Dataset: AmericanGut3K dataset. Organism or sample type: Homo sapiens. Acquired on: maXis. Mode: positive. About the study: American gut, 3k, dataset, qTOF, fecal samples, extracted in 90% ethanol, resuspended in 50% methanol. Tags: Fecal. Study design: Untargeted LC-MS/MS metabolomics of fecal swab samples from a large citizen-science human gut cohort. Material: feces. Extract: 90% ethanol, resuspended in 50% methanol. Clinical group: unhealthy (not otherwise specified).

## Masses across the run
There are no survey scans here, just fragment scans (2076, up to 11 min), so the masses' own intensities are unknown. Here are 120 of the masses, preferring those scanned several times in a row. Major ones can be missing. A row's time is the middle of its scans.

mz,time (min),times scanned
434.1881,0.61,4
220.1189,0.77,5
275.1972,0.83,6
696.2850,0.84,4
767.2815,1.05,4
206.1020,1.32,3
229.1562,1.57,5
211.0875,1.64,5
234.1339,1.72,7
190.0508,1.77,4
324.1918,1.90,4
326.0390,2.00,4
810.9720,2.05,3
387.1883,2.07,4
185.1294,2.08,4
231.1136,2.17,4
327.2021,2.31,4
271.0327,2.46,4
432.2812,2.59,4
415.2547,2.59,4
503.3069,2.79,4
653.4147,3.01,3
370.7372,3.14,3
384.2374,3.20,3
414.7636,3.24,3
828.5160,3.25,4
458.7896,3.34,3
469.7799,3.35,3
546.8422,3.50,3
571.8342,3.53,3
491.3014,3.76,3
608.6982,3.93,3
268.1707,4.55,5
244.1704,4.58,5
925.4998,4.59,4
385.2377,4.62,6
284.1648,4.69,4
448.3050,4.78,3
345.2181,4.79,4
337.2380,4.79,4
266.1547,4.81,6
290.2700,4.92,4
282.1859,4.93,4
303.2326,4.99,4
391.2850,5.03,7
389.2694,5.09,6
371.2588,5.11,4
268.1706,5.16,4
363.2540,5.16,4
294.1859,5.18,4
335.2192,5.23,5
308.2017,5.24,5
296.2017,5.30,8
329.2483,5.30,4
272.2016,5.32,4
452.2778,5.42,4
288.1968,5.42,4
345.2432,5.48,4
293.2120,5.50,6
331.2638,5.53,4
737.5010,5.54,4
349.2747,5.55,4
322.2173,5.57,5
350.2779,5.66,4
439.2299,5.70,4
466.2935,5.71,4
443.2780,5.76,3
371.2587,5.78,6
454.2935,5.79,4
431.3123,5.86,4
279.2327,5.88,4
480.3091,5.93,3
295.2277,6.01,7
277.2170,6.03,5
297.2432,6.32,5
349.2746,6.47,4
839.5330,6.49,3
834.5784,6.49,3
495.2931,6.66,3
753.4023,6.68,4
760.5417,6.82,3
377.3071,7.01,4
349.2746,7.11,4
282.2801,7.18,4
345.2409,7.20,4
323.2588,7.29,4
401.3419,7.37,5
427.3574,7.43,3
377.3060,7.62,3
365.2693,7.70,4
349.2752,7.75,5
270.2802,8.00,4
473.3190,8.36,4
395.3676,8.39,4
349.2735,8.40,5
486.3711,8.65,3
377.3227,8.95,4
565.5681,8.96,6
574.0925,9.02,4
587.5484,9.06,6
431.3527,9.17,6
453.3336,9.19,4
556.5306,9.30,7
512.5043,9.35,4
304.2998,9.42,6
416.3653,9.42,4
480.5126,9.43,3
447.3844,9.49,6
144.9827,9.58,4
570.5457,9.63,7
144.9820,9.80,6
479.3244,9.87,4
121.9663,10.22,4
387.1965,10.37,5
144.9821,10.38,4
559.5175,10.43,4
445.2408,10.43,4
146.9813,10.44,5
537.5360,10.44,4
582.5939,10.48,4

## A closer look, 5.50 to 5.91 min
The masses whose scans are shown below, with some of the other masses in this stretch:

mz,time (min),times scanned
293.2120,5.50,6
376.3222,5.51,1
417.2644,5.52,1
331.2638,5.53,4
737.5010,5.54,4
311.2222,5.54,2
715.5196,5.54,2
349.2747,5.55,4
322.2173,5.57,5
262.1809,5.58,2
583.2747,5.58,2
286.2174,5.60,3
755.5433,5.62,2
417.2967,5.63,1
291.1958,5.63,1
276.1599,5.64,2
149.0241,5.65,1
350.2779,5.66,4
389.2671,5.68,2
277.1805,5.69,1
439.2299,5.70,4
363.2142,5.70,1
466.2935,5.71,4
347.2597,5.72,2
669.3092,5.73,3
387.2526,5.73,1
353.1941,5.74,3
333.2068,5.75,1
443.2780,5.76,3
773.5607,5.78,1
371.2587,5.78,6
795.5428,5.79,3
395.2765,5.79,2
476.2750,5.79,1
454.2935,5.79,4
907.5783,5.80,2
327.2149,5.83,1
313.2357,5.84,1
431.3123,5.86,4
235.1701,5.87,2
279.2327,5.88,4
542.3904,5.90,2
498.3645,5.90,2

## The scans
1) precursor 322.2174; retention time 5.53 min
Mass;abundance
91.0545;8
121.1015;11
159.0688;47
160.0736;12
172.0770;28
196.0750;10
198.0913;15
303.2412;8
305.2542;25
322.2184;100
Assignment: Low-mass fragments fit 121.1015 C9H13+, 91.0545 C7H7+.

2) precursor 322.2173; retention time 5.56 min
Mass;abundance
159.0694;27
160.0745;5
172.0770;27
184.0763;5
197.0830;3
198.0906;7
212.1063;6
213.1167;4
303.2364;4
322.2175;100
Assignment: Tentative formulas, best first: C22H28NO+ 0.85. The first would be C22H27NO as [M+H]+. If C22H28NO+: peaks explained: 184.0763 C12H10NO+, 172.0770 C11H10NO+.

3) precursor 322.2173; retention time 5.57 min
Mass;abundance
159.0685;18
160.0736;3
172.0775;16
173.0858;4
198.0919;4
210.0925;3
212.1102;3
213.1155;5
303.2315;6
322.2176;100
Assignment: Unknown.

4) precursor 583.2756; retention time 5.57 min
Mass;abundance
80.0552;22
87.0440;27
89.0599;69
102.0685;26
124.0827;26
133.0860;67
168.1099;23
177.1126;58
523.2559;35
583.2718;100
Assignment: Best ion formula, uncertain: C27H44NaO12+. This scan alone may not settle the call.
Annotated peaks: 87.0440 C4H7O2+; 89.0599 C4H9O2+; 583.2718 C27H44NaO12+ (precursor)

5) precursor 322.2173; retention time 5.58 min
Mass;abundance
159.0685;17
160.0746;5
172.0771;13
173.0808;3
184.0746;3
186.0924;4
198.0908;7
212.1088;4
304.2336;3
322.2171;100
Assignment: Best ion formula, uncertain: C22H28NO+.
Annotated peaks: 159.0685 C10H9NO+•; 172.0771 C11H10NO+; 186.0924 C12H12NO+; 212.1088 C14H14NO+; 322.2171 C22H28NO+ (precursor)
Ranked candidates for C22H27NO [M+H]+: CCC=CCC=CCC=CCCCc1cc(=O)c2ccccc2[nH]1 (in silico): 0.21; other: 0.79

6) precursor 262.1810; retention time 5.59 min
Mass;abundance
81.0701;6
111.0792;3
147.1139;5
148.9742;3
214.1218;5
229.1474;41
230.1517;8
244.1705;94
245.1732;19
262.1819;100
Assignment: Best ion formula, uncertain: C16H24NO2+. This scan alone may not settle the call.
Annotated peaks: 81.0701 C6H9+; 229.1474 C15H19NO+•; 244.1705 C16H22NO+ loss of H2O; 262.1819 C16H24NO2+ (precursor)

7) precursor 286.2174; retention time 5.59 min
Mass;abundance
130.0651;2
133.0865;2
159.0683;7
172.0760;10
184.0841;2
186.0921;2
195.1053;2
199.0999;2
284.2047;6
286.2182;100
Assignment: C19H28NO+; most likely C19H27NO as [M+H]+. No structure assigned.

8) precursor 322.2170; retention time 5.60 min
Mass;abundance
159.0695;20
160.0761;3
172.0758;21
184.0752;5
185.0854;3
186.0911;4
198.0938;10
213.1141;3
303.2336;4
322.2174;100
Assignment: Best ion formula, uncertain: C22H28NO+.
Annotated peaks: 159.0695 C10H9NO+•; 160.0761 C10H10NO+; 172.0758 C11H10NO+; 185.0854 C12H11NO+•; 186.0911 C12H12NO+; 322.2174 C22H28NO+ (precursor)
Ranked candidates for C22H27NO [M+H]+: CCC=CCC=CCC=CCCCc1cc(=O)c2ccccc2[nH]1 (in silico): 0.21; other: 0.79

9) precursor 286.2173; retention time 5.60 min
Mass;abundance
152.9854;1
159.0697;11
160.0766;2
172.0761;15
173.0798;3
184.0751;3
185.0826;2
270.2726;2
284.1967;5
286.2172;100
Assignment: Ion formula C19H28NO+; adduct and structure open. This scan alone may not settle the call.

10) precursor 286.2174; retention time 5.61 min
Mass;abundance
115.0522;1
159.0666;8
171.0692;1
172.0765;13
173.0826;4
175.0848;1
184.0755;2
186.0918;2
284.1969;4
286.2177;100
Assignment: C19H28NO+; most likely C19H27NO as [M+H]+. No structure assigned.

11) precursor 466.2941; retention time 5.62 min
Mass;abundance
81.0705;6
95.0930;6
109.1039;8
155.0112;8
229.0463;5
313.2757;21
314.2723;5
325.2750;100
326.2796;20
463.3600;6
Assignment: Level 3: LPE 17:1 | C22H44NO7P | [M+H]+. The chain is known only by its carbons and double bonds.
Annotated peaks: 81.0705 C6H9+; 155.0112 C3H8O5P+; 313.2757 C19H37O3+; 314.2723 C18H36NO3+; 325.2750 C20H37O3+

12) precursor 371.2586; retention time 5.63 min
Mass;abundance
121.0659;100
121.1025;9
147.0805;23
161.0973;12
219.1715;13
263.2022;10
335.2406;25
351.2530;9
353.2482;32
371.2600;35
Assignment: Best ion formula, uncertain: C24H35O3+.
Annotated peaks: 121.0659 C8H9O+; 121.1025 C9H13+; 147.0805 C10H11O+; 161.0973 C11H13O+; 263.2022 C17H27O2+; 335.2406 C24H31O+ loss of 2 H2O; 353.2482 C24H33O2+ loss of H2O; 371.2600 C24H35O3+ (precursor)

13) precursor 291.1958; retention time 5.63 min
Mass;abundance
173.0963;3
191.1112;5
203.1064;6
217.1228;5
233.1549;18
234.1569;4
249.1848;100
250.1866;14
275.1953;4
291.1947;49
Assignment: Ion formula C18H27O3+; adduct and structure open.
Annotated peaks: 203.1064 C13H15O2+ loss of C5H12O; 217.1228 C14H17O2+ loss of C4H10O; 233.1549 C15H21O2+ loss of C3H6O; 249.1848 C16H25O2+ loss of C2H2O; 291.1947 C18H27O3+ (precursor)
Ranked candidates: COC(=O)CC(O)c1cc(C(C)(C)C)c(O)c(C(C)(C)C)c1 as [M+H-H2O]+: 0.08; 1-(3,5-ditert-butyl-4-hydroxyphenyl)butane-1,3-dione, CC(=O)CC(=O)c1cc(C(C)(C)C)c(O)c(C(C)(C)C)c1 as [M+H]+: 0.05; other: 0.87

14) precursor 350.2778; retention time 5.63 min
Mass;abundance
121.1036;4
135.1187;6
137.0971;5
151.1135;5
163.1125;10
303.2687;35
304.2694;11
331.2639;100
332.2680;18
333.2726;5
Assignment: Tentative formulas, best first: C20H36N3O2+ 0.65. The first would be C20H35N3O2 as [M+H]+. If C20H36N3O2+: peaks explained: 163.1125 C11H15O+, 151.1135 C10H15O+, 137.0971 C9H13O+.

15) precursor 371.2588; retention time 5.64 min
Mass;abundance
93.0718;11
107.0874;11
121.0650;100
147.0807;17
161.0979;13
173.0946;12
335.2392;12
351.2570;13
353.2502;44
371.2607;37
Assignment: Best ion formula, uncertain: C24H35O3+. This scan alone may not settle the call.
Annotated peaks: 121.0650 C8H9O+; 147.0807 C10H11O+; 335.2392 C24H31O+ loss of 2 H2O; 353.2502 C24H33O2+ loss of H2O; 371.2607 C24H35O3+ (precursor)

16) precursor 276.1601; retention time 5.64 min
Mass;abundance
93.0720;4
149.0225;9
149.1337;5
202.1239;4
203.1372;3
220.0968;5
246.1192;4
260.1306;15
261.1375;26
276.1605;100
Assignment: Best ion formula, uncertain: C16H22NO3+.
Annotated peaks: 149.1337 C11H17+; 202.1239 C13H16NO+ loss of C3H6O2; 220.0968 C12H14NO3+ loss of C4H8; 260.1306 C15H18NO3+ loss of CH4; 261.1375 C15H19NO3+•; 276.1605 C16H22NO3+ (precursor)

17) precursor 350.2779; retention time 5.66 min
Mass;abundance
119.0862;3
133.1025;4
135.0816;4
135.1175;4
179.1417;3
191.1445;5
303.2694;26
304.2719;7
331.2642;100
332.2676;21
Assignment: Best ion formula, uncertain: C22H37O3+. The selected precursor is its M+1 isotope peak.

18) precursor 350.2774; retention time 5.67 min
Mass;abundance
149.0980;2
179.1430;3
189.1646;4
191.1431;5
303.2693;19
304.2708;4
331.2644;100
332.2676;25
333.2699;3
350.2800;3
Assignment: Best ion formula, uncertain: C22H37O3+. The selected precursor is its M+1 isotope peak.

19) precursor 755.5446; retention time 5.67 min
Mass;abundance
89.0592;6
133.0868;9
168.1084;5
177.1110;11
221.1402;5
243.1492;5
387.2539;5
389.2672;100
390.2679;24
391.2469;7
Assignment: Best ion formula, uncertain: C46H75O8+.

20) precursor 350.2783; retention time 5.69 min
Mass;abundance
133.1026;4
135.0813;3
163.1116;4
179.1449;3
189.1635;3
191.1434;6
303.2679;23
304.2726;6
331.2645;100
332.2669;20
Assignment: Tentative formulas, best first: C20H36N3O2+ 0.67. The first would be C20H35N3O2 as [M+H]+.

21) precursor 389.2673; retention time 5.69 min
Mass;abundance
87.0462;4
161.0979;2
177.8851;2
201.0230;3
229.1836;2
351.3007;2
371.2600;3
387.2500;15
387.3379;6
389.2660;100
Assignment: Precursor loses H2O to 371.2600.

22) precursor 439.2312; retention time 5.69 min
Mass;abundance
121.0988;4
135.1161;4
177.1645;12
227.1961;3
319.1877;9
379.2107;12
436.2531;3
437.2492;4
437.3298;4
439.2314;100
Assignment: Best ion formula, uncertain: C21H36NaO8+. This scan alone may not settle the call.

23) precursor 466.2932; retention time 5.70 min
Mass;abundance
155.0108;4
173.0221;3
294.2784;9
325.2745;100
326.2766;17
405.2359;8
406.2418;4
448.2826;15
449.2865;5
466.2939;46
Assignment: lysophosphatidylethanolamine; LPE 17:1; C22H44NO7P; [M+H]+.
Annotated peaks: 155.0108 C3H8O5P+; 325.2745 C20H37O3+; 448.2826 C22H43NO6P+ loss of H2O; 466.2939 C22H45NO7P+ (precursor)

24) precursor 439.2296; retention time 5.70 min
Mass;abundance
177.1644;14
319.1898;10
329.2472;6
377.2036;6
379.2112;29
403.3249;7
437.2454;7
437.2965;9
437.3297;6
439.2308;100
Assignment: Best ion formula, uncertain: C21H36NaO8+.
Annotated peaks: 177.1644 C13H21+; 379.2112 C19H32NaO6+ loss of C2H4O2; 439.2308 C21H36NaO8+ (precursor)

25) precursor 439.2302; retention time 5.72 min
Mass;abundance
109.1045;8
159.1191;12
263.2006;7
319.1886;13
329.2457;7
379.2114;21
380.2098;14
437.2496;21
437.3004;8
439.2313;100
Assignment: Best ion formula, uncertain: C21H36NaO8+.

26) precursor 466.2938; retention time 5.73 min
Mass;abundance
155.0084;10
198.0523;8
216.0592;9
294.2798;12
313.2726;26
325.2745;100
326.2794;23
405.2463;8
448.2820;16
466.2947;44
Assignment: Level 3: LPE 17:1 | C22H44NO7P | [M+H]+. The chain is known only by its carbons and double bonds.
Annotated peaks: 198.0523 C5H13NO5P+; 294.2798 C19H36NO+; 325.2745 C20H37O3+; 448.2820 C22H43NO6P+ loss of H2O; 466.2947 C22H45NO7P+ (precursor)

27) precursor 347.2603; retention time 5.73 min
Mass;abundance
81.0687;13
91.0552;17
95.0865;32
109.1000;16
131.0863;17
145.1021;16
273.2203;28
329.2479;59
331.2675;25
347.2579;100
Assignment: Best ion formula, uncertain: C22H35O3+. This scan alone may not settle the call.

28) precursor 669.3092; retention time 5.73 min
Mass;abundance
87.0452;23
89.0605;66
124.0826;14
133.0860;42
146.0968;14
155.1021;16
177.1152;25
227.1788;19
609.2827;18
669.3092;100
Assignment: Best ion formula, uncertain: C31H50NaO14+. This scan alone may not settle the call.
Annotated peaks: 87.0452 C4H7O2+; 89.0605 C4H9O2+; 669.3092 C31H50NaO14+ (precursor)

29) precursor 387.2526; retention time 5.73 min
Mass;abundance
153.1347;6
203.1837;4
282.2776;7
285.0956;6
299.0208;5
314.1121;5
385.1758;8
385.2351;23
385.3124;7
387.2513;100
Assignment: Not annotated.

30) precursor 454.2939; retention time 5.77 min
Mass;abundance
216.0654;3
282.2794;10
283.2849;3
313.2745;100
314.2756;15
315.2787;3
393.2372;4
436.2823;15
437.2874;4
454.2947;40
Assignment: [M+H]+ of LPE 16:0, C21H44NO7P (rule-based lipid annotation).
Annotated peaks: 282.2794 C18H36NO+; 313.2745 C19H37O3+; 436.2823 C21H43NO6P+ loss of H2O; 454.2947 C21H45NO7P+ (precursor)

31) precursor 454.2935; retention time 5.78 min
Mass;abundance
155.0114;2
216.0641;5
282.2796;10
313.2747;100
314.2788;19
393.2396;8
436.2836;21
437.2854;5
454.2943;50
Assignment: [M+H]+ of LPE 16:0, C21H44NO7P (rule-based lipid annotation). Branching and the place of the chain on the backbone are not determined.
Annotated peaks: 216.0641 C5H15NO6P+; 282.2796 C18H36NO+; 313.2747 C19H37O3+; 393.2396 C19H38O6P+ loss of C2H7NO; 436.2836 C21H43NO6P+ loss of H2O; 454.2943 C21H45NO7P+ (precursor)

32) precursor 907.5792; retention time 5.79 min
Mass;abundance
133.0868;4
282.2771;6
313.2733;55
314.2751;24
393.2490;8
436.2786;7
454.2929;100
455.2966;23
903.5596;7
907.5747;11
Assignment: Comes out with scan 30, and the two masses fit one molecule, C21H44NO7P, as [M+H]+ there and [2M+H]+ here. The ion is then C42H89N2O14P2+.
Annotated peaks: 313.2733 C19H37O3+; 907.5747 C42H89N2O14P2+ (precursor)

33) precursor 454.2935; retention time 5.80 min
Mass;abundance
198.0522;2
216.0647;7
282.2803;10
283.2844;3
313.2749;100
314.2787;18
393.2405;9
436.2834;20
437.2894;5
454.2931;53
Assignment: [M+H]+ of LPE 16:0, C21H44NO7P (rule-based lipid annotation).
Annotated peaks: 216.0647 C5H15NO6P+; 282.2803 C18H36NO+; 313.2749 C19H37O3+; 393.2405 C19H38O6P+ loss of C2H7NO; 436.2834 C21H43NO6P+ loss of H2O; 454.2931 C21H45NO7P+ (precursor)

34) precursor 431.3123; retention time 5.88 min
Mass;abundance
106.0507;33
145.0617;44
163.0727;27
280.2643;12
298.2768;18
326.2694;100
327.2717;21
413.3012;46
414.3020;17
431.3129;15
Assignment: C22H43N2O6+; most likely C22H42N2O6 as [M+H]+. No structure assigned.
Annotated peaks: 106.0507 C3H8NO3+; 145.0617 C5H9N2O3+; 163.0727 C5H11N2O4+; 280.2643 C18H34NO+; 298.2768 C18H36NO2+; 326.2694 C19H36NO3+; 413.3012 C22H41N2O5+ loss of H2O; 431.3129 C22H43N2O6+ (precursor)
Ranked candidates for C22H42N2O6 [M+H]+: N-3-hydroxy-13-methyl-hexadecanoyl glycyl-serine, CC(C)CCCCCCCCCCCC(O)CC(=O)NCC(=O)NC(CO)C(=O)O: 0.46; CCCCCCCCCCCCCCC(O)CC(=O)NCC(=O)NC(CO)C(=O)O (in silico): 0.04; other: 0.50

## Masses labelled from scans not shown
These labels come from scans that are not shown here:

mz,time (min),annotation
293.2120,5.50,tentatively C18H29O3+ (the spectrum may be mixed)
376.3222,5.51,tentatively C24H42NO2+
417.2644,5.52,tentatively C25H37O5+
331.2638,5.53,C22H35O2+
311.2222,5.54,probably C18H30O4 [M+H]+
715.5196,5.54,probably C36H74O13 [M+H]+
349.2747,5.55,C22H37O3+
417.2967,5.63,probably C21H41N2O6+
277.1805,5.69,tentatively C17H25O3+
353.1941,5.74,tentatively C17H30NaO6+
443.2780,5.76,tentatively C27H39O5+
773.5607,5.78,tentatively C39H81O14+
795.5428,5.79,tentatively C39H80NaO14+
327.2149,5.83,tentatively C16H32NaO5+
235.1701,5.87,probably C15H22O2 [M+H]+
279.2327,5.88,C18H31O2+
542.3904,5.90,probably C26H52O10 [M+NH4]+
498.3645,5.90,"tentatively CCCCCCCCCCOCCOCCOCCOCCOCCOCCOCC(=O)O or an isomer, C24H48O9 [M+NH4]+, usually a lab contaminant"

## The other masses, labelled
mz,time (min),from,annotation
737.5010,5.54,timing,probably [M+Na]+ of the molecule that gives 715.5196 (C36H74O13)
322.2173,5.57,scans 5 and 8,tentatively C22H28NO+
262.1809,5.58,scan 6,tentatively C16H24NO2+
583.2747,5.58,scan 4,tentatively C27H44NaO12+
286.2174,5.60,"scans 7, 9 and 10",probably C19H27NO [M+H]+
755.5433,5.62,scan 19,tentatively C46H75O8+
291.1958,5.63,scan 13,C18H27O3+
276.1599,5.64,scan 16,tentatively C16H22NO3+
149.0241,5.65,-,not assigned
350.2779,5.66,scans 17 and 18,perhaps an isotope peak of C22H37O3+
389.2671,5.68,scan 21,not assigned
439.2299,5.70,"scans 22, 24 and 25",tentatively C21H36NaO8+
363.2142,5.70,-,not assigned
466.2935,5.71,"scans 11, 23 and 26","LPE 17:1, C22H44NO7P [M+H]+"
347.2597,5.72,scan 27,tentatively C22H35O3+
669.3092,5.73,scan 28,tentatively C31H50NaO14+
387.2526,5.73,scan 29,not assigned
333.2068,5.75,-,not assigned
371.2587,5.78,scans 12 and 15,tentatively C24H35O3+
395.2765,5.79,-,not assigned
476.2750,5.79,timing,probably [M+Na]+ of the molecule that gives 454.2935 (LPE 16:0)
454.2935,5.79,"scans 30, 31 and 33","LPE 16:0, C21H44NO7P [M+H]+"
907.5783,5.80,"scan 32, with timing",probably [2M+H]+ of the molecule that gives 454.2935 (LPE 16:0)
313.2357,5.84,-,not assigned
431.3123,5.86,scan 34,probably C22H42N2O6 [M+H]+

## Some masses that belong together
- At 5.54 min, 2 masses probably come from one molecule, C36H74O13: 715.5196 [M+H]+ and 737.5010 [M+Na]+.
- At 5.79 min, 3 masses probably come from one molecule, LPE 16:0 (C21H44NO7P): 454.2935 [M+H]+, 476.2750 [M+Na]+ and 907.5783 [2M+H]+.